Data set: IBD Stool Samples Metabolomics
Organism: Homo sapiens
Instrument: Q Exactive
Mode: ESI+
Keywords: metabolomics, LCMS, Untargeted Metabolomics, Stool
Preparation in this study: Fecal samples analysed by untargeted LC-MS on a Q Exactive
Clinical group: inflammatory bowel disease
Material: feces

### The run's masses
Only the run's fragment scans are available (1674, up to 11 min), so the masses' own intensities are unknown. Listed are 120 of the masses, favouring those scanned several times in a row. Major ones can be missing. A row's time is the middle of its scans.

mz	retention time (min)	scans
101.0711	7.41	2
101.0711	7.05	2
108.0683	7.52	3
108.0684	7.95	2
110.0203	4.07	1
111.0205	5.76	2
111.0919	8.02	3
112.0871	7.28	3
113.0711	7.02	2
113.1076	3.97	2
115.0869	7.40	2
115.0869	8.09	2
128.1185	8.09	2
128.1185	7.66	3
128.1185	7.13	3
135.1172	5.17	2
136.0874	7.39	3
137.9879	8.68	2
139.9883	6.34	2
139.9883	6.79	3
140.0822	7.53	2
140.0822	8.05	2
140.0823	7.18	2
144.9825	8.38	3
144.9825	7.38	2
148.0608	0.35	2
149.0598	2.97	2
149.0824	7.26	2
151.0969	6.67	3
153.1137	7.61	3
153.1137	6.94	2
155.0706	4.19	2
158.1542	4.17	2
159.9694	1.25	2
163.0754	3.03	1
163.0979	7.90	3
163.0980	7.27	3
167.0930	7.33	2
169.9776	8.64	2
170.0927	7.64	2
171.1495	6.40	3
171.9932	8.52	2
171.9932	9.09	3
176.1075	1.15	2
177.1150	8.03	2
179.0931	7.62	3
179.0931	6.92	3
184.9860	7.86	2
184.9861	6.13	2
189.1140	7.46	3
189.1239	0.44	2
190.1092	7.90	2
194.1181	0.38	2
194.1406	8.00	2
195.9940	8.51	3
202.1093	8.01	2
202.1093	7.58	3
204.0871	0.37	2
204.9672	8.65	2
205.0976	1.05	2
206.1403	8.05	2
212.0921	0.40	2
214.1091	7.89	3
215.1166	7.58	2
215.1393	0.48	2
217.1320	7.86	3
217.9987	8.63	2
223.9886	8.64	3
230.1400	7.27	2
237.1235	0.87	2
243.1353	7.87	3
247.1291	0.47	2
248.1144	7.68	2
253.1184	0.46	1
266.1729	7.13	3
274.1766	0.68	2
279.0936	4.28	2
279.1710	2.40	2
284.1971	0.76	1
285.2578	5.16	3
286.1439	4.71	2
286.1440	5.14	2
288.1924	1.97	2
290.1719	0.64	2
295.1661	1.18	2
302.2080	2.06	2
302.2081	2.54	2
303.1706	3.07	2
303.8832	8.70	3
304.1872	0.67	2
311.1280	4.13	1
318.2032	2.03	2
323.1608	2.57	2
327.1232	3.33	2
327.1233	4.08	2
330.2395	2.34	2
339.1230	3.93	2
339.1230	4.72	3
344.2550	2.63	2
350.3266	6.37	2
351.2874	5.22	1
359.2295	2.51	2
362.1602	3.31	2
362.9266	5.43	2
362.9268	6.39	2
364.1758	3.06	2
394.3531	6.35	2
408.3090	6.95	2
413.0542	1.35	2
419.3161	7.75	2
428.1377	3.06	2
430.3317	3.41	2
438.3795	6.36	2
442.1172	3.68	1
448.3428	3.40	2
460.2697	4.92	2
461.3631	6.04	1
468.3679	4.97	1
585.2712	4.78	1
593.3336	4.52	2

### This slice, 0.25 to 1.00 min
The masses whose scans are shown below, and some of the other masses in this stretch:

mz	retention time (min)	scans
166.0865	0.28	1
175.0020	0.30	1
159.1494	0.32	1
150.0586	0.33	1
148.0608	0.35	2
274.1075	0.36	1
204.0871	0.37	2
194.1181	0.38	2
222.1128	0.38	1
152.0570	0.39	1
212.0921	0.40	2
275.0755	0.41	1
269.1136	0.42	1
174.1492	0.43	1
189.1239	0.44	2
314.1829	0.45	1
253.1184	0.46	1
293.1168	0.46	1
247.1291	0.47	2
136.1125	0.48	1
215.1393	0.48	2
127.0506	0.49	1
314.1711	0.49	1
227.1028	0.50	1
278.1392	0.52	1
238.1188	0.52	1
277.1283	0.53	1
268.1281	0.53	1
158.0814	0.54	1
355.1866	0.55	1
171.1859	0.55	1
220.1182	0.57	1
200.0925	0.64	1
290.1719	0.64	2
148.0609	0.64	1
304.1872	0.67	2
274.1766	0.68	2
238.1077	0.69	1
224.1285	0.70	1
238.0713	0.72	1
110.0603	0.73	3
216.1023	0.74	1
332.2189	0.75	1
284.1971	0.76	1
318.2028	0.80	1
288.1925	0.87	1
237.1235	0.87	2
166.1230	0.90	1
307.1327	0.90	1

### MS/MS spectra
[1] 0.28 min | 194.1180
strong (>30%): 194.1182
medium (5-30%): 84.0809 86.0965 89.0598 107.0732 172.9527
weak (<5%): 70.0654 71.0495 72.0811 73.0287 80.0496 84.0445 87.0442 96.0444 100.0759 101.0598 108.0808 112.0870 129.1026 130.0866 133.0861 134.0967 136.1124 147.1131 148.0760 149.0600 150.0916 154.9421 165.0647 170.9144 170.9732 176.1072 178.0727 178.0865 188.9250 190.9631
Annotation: Composition C11H16NO2+; not identified further.
Peak assignments:
70.0654 = C4H8N+
71.0495 = C4H7O+
72.0811 = C4H10N+
73.0287 = C3H5O2+
80.0496 = C5H6N+
84.0445 = C4H6NO+
84.0809 = C5H10N+
86.0965 = C5H12N+
87.0442 = C4H7O2+
96.0444 = C5H6NO+ loss of C6H10O
100.0759 = C5H10NO+ loss of C6H6O
101.0598 = C5H9O2+ loss of C6H7N
107.0732 = C7H9N+•
108.0808 = C7H10N+ loss of C4H6O2
130.0866 = C6H12NO2+ loss of C5H4
134.0967 = C9H12N+ loss of C2H4O2
136.1124 = C9H14N+ loss of C2H2O2
148.0760 = C9H10NO+ loss of C2H6O
149.0600 = C9H9O2+ loss of C2H7N
150.0916 = C9H12NO+ loss of C2H4O
176.1072 = C11H14NO+ loss of H2O
178.0865 = C10H12NO2+ loss of CH4
194.1182 = C11H16NO2+ (precursor)

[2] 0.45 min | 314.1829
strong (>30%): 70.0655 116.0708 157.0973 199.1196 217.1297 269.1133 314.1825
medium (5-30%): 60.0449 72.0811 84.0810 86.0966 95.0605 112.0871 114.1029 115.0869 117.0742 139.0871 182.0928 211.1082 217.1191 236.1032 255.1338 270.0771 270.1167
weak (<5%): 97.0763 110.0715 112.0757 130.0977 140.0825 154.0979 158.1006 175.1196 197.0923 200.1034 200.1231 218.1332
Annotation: C13H24N5O4+; most likely C13H23N5O4 as [M+H]+. No structure assigned.
Chance of each structure for C13H23N5O4 [M+H]+:
CC(=O)NC(CCCNC(=N)N)C(=O)N1CCCC1C(=O)O (in silico) 21%
other 79%
Peak assignments:
60.0449 = C2H6NO+
70.0655 = C4H8N+
72.0811 = C4H10N+
84.0810 = C5H10N+
86.0966 = C5H12N+
95.0605 = C5H7N2+
110.0715 = C5H8N3+
112.0757 = C6H10NO+
112.0871 = C5H10N3+
114.1029 = C5H12N3+
115.0869 = C5H11N2O+
116.0708 = C5H10NO2+
130.0977 = C5H12N3O+
139.0871 = C7H11N2O+
140.0825 = C6H10N3O+
154.0979 = C7H12N3O+
157.0973 = C7H13N2O2+
182.0928 = C8H12N3O2+
197.0923 = C9H13N2O3+
199.1196 = C8H15N4O2+
200.1034 = C8H14N3O3+
211.1082 = C10H15N2O3+
217.1191 = C9H17N2O4+ loss of C4H7N3
217.1297 = C8H17N4O3+ loss of C5H7NO
236.1032 = C11H14N3O3+
255.1338 = C12H19N2O4+ loss of CH5N3
314.1825 = C13H24N5O4+ (precursor)

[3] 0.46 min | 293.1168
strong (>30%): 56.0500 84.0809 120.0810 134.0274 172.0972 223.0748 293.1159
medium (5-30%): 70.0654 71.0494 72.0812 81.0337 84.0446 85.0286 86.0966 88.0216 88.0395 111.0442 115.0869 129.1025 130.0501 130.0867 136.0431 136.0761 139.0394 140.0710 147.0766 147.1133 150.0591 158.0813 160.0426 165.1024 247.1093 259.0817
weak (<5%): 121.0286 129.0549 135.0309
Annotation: C11H21N2O5S+; most likely C11H20N2O5S as [M+H]+. No structure assigned.
Chance of each structure for C11H20N2O5S [M+H]+:
CCCC(=O)NC(CCSCC(N)C(=O)O)C(=O)O (in silico) 22%
other 78%
Peak assignments:
56.0500 = C3H6N+
70.0654 = C4H8N+
71.0494 = C4H7O+
72.0812 = C4H10N+
81.0337 = C5H5O+
84.0446 = C4H6NO+
84.0809 = C5H10N+
85.0286 = C4H5O2+
86.0966 = C5H12N+
88.0216 = C3H6NS+
88.0395 = C3H6NO2+
111.0442 = C6H7O2+
115.0869 = C5H11N2O+
120.0810 = C8H10N+
121.0286 = C7H5O2+
129.0549 = C6H9O3+
129.1025 = C6H13N2O+
130.0501 = C5H8NO3+
130.0867 = C6H12NO2+
134.0274 = C4H8NO2S+
136.0431 = C4H10NO2S+
136.0761 = C8H10NO+
139.0394 = C7H7O3+
140.0710 = C7H10NO2+
147.0766 = C5H11N2O3+
147.1133 = C6H15N2O2+
150.0591 = C5H12NO2S+
158.0813 = C7H12NO3+
160.0426 = C6H10NO2S+
165.1024 = C9H13N2O+
172.0972 = C8H14NO3+
223.0748 = C7H15N2O4S+ loss of C4H6O
293.1159 = C11H21N2O5S+ (precursor)

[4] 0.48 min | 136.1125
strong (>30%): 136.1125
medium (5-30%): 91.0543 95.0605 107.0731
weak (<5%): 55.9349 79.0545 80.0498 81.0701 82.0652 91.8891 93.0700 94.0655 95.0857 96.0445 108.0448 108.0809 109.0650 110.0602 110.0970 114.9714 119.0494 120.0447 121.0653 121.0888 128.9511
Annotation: Composition C9H14N+; not identified further.

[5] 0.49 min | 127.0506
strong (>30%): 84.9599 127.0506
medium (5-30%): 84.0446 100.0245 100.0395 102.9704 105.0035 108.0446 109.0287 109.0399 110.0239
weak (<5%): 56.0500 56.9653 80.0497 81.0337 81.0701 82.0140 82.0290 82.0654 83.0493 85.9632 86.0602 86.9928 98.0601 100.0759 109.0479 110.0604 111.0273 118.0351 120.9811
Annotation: Likely Thymine, Cc1cnc(O)nc1O (C5H6N2O2, [M+H]+).

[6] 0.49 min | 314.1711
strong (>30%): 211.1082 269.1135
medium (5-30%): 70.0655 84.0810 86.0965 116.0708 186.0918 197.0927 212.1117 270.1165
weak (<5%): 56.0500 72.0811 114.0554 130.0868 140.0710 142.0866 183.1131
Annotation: Ion formula probably C14H24N3O5+.
Peak assignments:
70.0655 = C4H8N+
72.0811 = C4H10N+
84.0810 = C5H10N+
86.0965 = C5H12N+
114.0554 = C5H8NO2+
116.0708 = C5H10NO2+
130.0868 = C6H12NO2+
140.0710 = C7H10NO2+
142.0866 = C7H12NO2+
186.0918 = C12H12NO+
197.0927 = C9H13N2O3+
211.1082 = C10H15N2O3+
269.1135 = C12H17N2O5+ loss of C2H7N

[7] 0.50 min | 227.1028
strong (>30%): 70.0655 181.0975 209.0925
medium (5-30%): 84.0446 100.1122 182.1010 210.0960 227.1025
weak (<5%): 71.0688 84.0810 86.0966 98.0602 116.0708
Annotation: [M+H]+ of C10H14N2O4; probably Cyclo(Pro-Glu), O=C(O)CCC1NC(=O)C2CCCN2C1=O or a near isomer.
Peak assignments:
70.0655 = C4H8N+
84.0446 = C4H6NO+
116.0708 = C5H10NO2+
181.0975 = C9H13N2O2+ loss of CH2O2
209.0925 = C10H13N2O3+ loss of H2O
227.1025 = C10H15N2O4+ (precursor)

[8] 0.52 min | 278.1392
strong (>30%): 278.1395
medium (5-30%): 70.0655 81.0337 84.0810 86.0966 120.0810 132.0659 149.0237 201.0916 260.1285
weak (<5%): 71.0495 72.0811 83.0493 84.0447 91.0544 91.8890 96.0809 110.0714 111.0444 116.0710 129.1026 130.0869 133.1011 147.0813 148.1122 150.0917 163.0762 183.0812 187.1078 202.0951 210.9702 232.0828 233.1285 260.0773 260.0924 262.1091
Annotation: C15H20NO4+; most likely C15H19NO4 as [M+H]+. No structure assigned.
Peak assignments:
70.0655 = C4H8N+
71.0495 = C4H7O+
72.0811 = C4H10N+
81.0337 = C5H5O+
83.0493 = C5H7O+
84.0447 = C4H6NO+
84.0810 = C5H10N+
86.0966 = C5H12N+
91.0544 = C7H7+
96.0809 = C6H10N+
111.0444 = C6H7O2+
116.0710 = C5H10NO2+
120.0810 = C8H10N+
130.0869 = C6H12NO2+
132.0659 = C5H10NO3+
133.1011 = C10H13+
147.0813 = C10H11O+
148.1122 = C10H14N+
149.0237 = C8H5O3+
150.0917 = C9H12NO+
163.0762 = C10H11O2+
183.0812 = C13H11O+
201.0916 = C13H13O2+ loss of C2H7NO2
260.1285 = C15H18NO3+ loss of H2O
278.1395 = C15H20NO4+ (precursor)

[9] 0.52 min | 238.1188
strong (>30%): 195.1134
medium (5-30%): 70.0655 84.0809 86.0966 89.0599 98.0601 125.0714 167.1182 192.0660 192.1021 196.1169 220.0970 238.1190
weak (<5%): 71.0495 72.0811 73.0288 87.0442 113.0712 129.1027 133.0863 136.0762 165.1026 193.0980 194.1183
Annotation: Composition C11H16N3O3+; not identified further.
Peak assignments:
70.0655 = C4H8N+
84.0809 = C5H10N+
86.0966 = C5H12N+
98.0601 = C5H8NO+
125.0714 = C6H9N2O+
165.1026 = C9H13N2O+ loss of C2H3NO2
167.1182 = C9H15N2O+ loss of C2HNO2
192.0660 = C10H10NO3+ loss of CH6N2
193.0980 = C10H13N2O2+ loss of CH3NO
195.1134 = C10H15N2O2+ loss of HNCO
238.1190 = C11H16N3O3+ (precursor)

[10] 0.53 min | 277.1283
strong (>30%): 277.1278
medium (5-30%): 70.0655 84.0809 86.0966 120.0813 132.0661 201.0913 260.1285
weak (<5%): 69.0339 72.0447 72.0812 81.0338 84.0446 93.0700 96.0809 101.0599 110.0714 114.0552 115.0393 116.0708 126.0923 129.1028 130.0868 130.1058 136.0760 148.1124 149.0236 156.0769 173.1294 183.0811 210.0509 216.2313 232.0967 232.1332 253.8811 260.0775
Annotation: Ion formula probably C11H18N4NaO3+. Another ion of the same compound would help confirm this.
Peak assignments:
69.0339 = C4H5O+
70.0655 = C4H8N+
72.0447 = C3H6NO+
72.0812 = C4H10N+
81.0338 = C5H5O+
84.0446 = C4H6NO+
84.0809 = C5H10N+
86.0966 = C5H12N+
93.0700 = C7H9+
96.0809 = C6H10N+
101.0599 = C5H9O2+
110.0714 = C5H8N3+
114.0552 = C5H8NO2+
115.0393 = C5H7O3+
116.0708 = C5H10NO2+
120.0813 = C8H10N+
126.0923 = C7H12NO+
129.1028 = C6H13N2O+
130.0868 = C6H12NO2+
132.0661 = C5H10NO3+
136.0760 = C8H10NO+
148.1124 = C10H14N+
149.0236 = C8H5O3+
156.0769 = C6H10N3O2+
173.1294 = C8H17N2O2+
277.1278 = C11H18N4NaO3+ (precursor)

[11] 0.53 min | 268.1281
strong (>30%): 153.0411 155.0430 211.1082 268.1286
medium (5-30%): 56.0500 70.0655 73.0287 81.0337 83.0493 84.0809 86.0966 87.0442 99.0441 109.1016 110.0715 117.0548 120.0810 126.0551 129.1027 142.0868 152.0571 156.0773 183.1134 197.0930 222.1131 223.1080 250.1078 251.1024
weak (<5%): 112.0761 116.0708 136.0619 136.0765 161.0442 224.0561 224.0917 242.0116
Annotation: C10H19N3NaO4+; most likely C10H19N3O4 as [M+Na]+. No structure assigned.
Peak assignments:
56.0500 = C3H6N+
70.0655 = C4H8N+
73.0287 = C3H5O2+
81.0337 = C5H5O+
83.0493 = C5H7O+
84.0809 = C5H10N+
86.0966 = C5H12N+
87.0442 = C4H7O2+
99.0441 = C5H7O2+
109.1016 = C8H13+
110.0715 = C5H8N3+
116.0708 = C5H10NO2+
117.0548 = C5H9O3+
120.0810 = C8H10N+
126.0551 = C6H8NO2+
129.1027 = C6H13N2O+
136.0765 = C8H10NO+
142.0868 = C7H12NO2+
155.0430 = C4H8N2NaO3+
156.0773 = C6H10N3O2+
183.1134 = C9H15N2O2+ loss of CH4NNaO2
197.0930 = C9H13N2O3+
211.1082 = C10H15N2O3+
268.1286 = C10H19N3NaO4+ (precursor)

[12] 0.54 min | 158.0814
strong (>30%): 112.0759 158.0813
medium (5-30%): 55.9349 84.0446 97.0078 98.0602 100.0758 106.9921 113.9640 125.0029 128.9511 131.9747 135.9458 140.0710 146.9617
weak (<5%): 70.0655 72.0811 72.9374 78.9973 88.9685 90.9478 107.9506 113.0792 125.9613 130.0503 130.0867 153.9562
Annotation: C7H12NO3+; most likely C7H11NO3 as [M+H]+. No structure assigned.
Peak assignments:
70.0655 = C4H8N+ loss of C3H4O3
84.0446 = C4H6NO+ loss of C3H6O2
98.0602 = C5H8NO+ loss of C2H4O2
100.0758 = C5H10NO+ loss of C2H2O2
112.0759 = C6H10NO+ loss of CH2O2
130.0867 = C6H12NO2+ loss of CO
140.0710 = C7H10NO2+ loss of H2O
158.0813 = C7H12NO3+ (precursor)

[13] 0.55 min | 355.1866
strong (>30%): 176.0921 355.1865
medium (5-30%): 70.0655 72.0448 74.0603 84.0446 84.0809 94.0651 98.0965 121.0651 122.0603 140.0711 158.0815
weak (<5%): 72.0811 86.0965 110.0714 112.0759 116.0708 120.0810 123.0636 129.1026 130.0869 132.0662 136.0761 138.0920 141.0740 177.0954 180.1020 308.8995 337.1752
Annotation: C17H27N2O6+; most likely C17H26N2O6 as [M+H]+. No structure assigned.
Peak assignments:
70.0655 = C4H8N+
72.0448 = C3H6NO+
72.0811 = C4H10N+
74.0603 = C3H8NO+
84.0446 = C4H6NO+
84.0809 = C5H10N+
94.0651 = C6H8N+
98.0965 = C6H12N+
112.0759 = C6H10NO+
116.0708 = C5H10NO2+
120.0810 = C8H10N+
121.0651 = C8H9O+
122.0603 = C7H8NO+
129.1026 = C6H13N2O+
132.0662 = C5H10NO3+
140.0711 = C7H10NO2+
158.0815 = C7H12NO3+
176.0921 = C7H14NO4+
180.1020 = C10H14NO2+
355.1865 = C17H27N2O6+ (precursor)

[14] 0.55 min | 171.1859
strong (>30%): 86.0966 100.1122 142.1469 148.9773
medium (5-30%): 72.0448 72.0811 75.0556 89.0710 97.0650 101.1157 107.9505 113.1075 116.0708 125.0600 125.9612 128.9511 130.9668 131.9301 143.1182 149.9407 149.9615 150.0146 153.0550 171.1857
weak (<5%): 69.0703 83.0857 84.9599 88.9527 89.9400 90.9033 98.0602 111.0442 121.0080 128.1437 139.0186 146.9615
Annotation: C10H23N2+; most likely C10H22N2 as [M+H]+. No structure assigned.
Chance of each structure for C10H22N2 [M+H]+:
N,N,N',N'-tetraethylethene-1,2-diamine, CCN(C=CN(CC)CC)CC 16%
other 84%
Peak assignments:
69.0703 = C5H9+
72.0811 = C4H10N+ loss of C6H13N
86.0966 = C5H12N+ loss of C5H11N
100.1122 = C6H14N+ loss of C4H9N
113.1075 = C6H13N2+ loss of C4H10
128.1437 = C8H18N+ loss of C2H5N
171.1857 = C10H23N2+ (precursor)

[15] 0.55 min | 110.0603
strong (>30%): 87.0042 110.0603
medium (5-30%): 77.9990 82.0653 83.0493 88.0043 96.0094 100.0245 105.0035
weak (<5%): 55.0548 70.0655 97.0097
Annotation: Ion formula probably C6H8NO+. This scan alone may not settle the call. Some main peaks are unassigned, so the spectrum may be mixed.

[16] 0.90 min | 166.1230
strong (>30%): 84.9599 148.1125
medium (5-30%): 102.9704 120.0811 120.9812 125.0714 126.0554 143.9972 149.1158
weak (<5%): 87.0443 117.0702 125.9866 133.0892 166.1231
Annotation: Composition C10H16NO+; not identified further. Some main peaks are unassigned, so the spectrum may be mixed.

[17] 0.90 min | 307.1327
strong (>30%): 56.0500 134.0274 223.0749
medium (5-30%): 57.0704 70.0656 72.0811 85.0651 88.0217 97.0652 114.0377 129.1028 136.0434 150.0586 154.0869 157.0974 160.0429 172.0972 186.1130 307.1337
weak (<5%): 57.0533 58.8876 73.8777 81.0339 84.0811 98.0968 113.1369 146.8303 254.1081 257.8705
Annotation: Level 3: C12H22N2O5S | [M+H]+ | CCCCC(=O)NC(CCSCC(N)C(=O)O)C(=O)O or isomer.
Peak assignments:
56.0500 = C3H6N+
57.0704 = C4H9+
70.0656 = C4H8N+
72.0811 = C4H10N+
81.0339 = C5H5O+
84.0811 = C5H10N+
85.0651 = C5H9O+
88.0217 = C3H6NS+
129.1028 = C6H13N2O+
134.0274 = C4H8NO2S+
136.0434 = C4H10NO2S+
150.0586 = C5H12NO2S+
154.0869 = C8H12NO2+
160.0429 = C6H10NO2S+
172.0972 = C8H14NO3+
186.1130 = C9H16NO3+
223.0749 = C7H15N2O4S+ loss of C5H8O
307.1337 = C12H23N2O5S+ (precursor)

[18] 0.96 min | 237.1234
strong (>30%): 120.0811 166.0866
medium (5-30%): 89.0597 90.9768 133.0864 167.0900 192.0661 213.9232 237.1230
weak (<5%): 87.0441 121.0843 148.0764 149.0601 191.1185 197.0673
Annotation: Composition C12H17N2O3+; not identified further.
Chance of each structure for C12H16N2O3 [M+H]+:
Ala-phe, CC(N)C(=O)NC(Cc1ccccc1)C(=O)O 29%
2-(ethylcarbamoylamino)-3-phenylpropanoic acid, CCNC(=O)NC(Cc1ccccc1)C(=O)O 8%
beta-Ala-Phe, NCCC(=O)NC(Cc1ccccc1)C(=O)O 3%
other 60%
Peak assignments:
120.0811 = C8H10N+
166.0866 = C9H12NO2+ loss of C3H5NO
192.0661 = C10H10NO3+ loss of C2H7N
237.1230 = C12H17N2O3+ (precursor)

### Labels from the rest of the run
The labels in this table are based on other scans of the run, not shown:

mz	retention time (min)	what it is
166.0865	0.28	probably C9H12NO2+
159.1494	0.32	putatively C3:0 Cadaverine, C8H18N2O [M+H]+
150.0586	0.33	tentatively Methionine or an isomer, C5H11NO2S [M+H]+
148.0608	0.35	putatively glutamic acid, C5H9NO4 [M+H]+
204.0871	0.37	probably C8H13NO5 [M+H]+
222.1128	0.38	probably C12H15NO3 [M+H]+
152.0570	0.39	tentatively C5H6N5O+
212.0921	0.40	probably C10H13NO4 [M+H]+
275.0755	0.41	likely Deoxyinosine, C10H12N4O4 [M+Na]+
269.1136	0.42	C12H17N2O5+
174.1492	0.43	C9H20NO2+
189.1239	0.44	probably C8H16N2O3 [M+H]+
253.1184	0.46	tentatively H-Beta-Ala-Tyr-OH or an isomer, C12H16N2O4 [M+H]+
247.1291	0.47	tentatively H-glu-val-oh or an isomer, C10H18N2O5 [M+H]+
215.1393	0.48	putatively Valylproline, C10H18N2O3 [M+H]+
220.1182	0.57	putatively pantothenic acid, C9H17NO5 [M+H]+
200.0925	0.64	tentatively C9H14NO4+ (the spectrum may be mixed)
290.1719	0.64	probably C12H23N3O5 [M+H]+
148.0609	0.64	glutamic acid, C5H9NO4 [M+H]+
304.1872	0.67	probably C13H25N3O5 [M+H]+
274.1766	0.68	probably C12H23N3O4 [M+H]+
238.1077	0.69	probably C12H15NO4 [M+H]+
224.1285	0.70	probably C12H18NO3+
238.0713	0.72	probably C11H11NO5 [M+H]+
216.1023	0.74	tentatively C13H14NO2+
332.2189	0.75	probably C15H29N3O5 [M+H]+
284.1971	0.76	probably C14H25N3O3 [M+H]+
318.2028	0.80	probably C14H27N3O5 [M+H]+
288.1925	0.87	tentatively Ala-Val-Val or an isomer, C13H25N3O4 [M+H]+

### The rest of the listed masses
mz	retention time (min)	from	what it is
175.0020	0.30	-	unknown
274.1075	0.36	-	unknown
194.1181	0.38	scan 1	C11H16NO2+
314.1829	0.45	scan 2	probably C13H23N5O4 [M+H]+
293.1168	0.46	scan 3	probably C11H20N2O5S [M+H]+
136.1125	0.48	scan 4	probably C9H14N+
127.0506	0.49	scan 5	likely Thymine, C5H6N2O2 [M+H]+
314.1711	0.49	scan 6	tentatively C14H24N3O5+
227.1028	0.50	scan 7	likely Cyclo(Pro-Glu) or an isomer, C10H14N2O4 [M+H]+
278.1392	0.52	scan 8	probably C15H19NO4 [M+H]+
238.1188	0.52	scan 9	C11H16N3O3+
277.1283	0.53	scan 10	tentatively C11H18N4NaO3+
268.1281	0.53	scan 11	probably C10H19N3O4 [M+Na]+
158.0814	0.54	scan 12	probably C7H11NO3 [M+H]+
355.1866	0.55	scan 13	probably C17H26N2O6 [M+H]+
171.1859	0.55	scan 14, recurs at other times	probably C10H22N2 [M+H]+ (perhaps background, or a peak's tail)
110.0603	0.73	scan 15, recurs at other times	tentatively C6H8NO+ (the spectrum may be mixed) (perhaps background, or a peak's tail)
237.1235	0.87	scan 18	C12H17N2O3+
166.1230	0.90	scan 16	probably C10H16NO+ (the spectrum may be mixed)
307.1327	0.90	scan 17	tentatively CCCCC(=O)NC(CCSCC(N)C(=O)O)C(=O)O or an isomer, C12H22N2O5S [M+H]+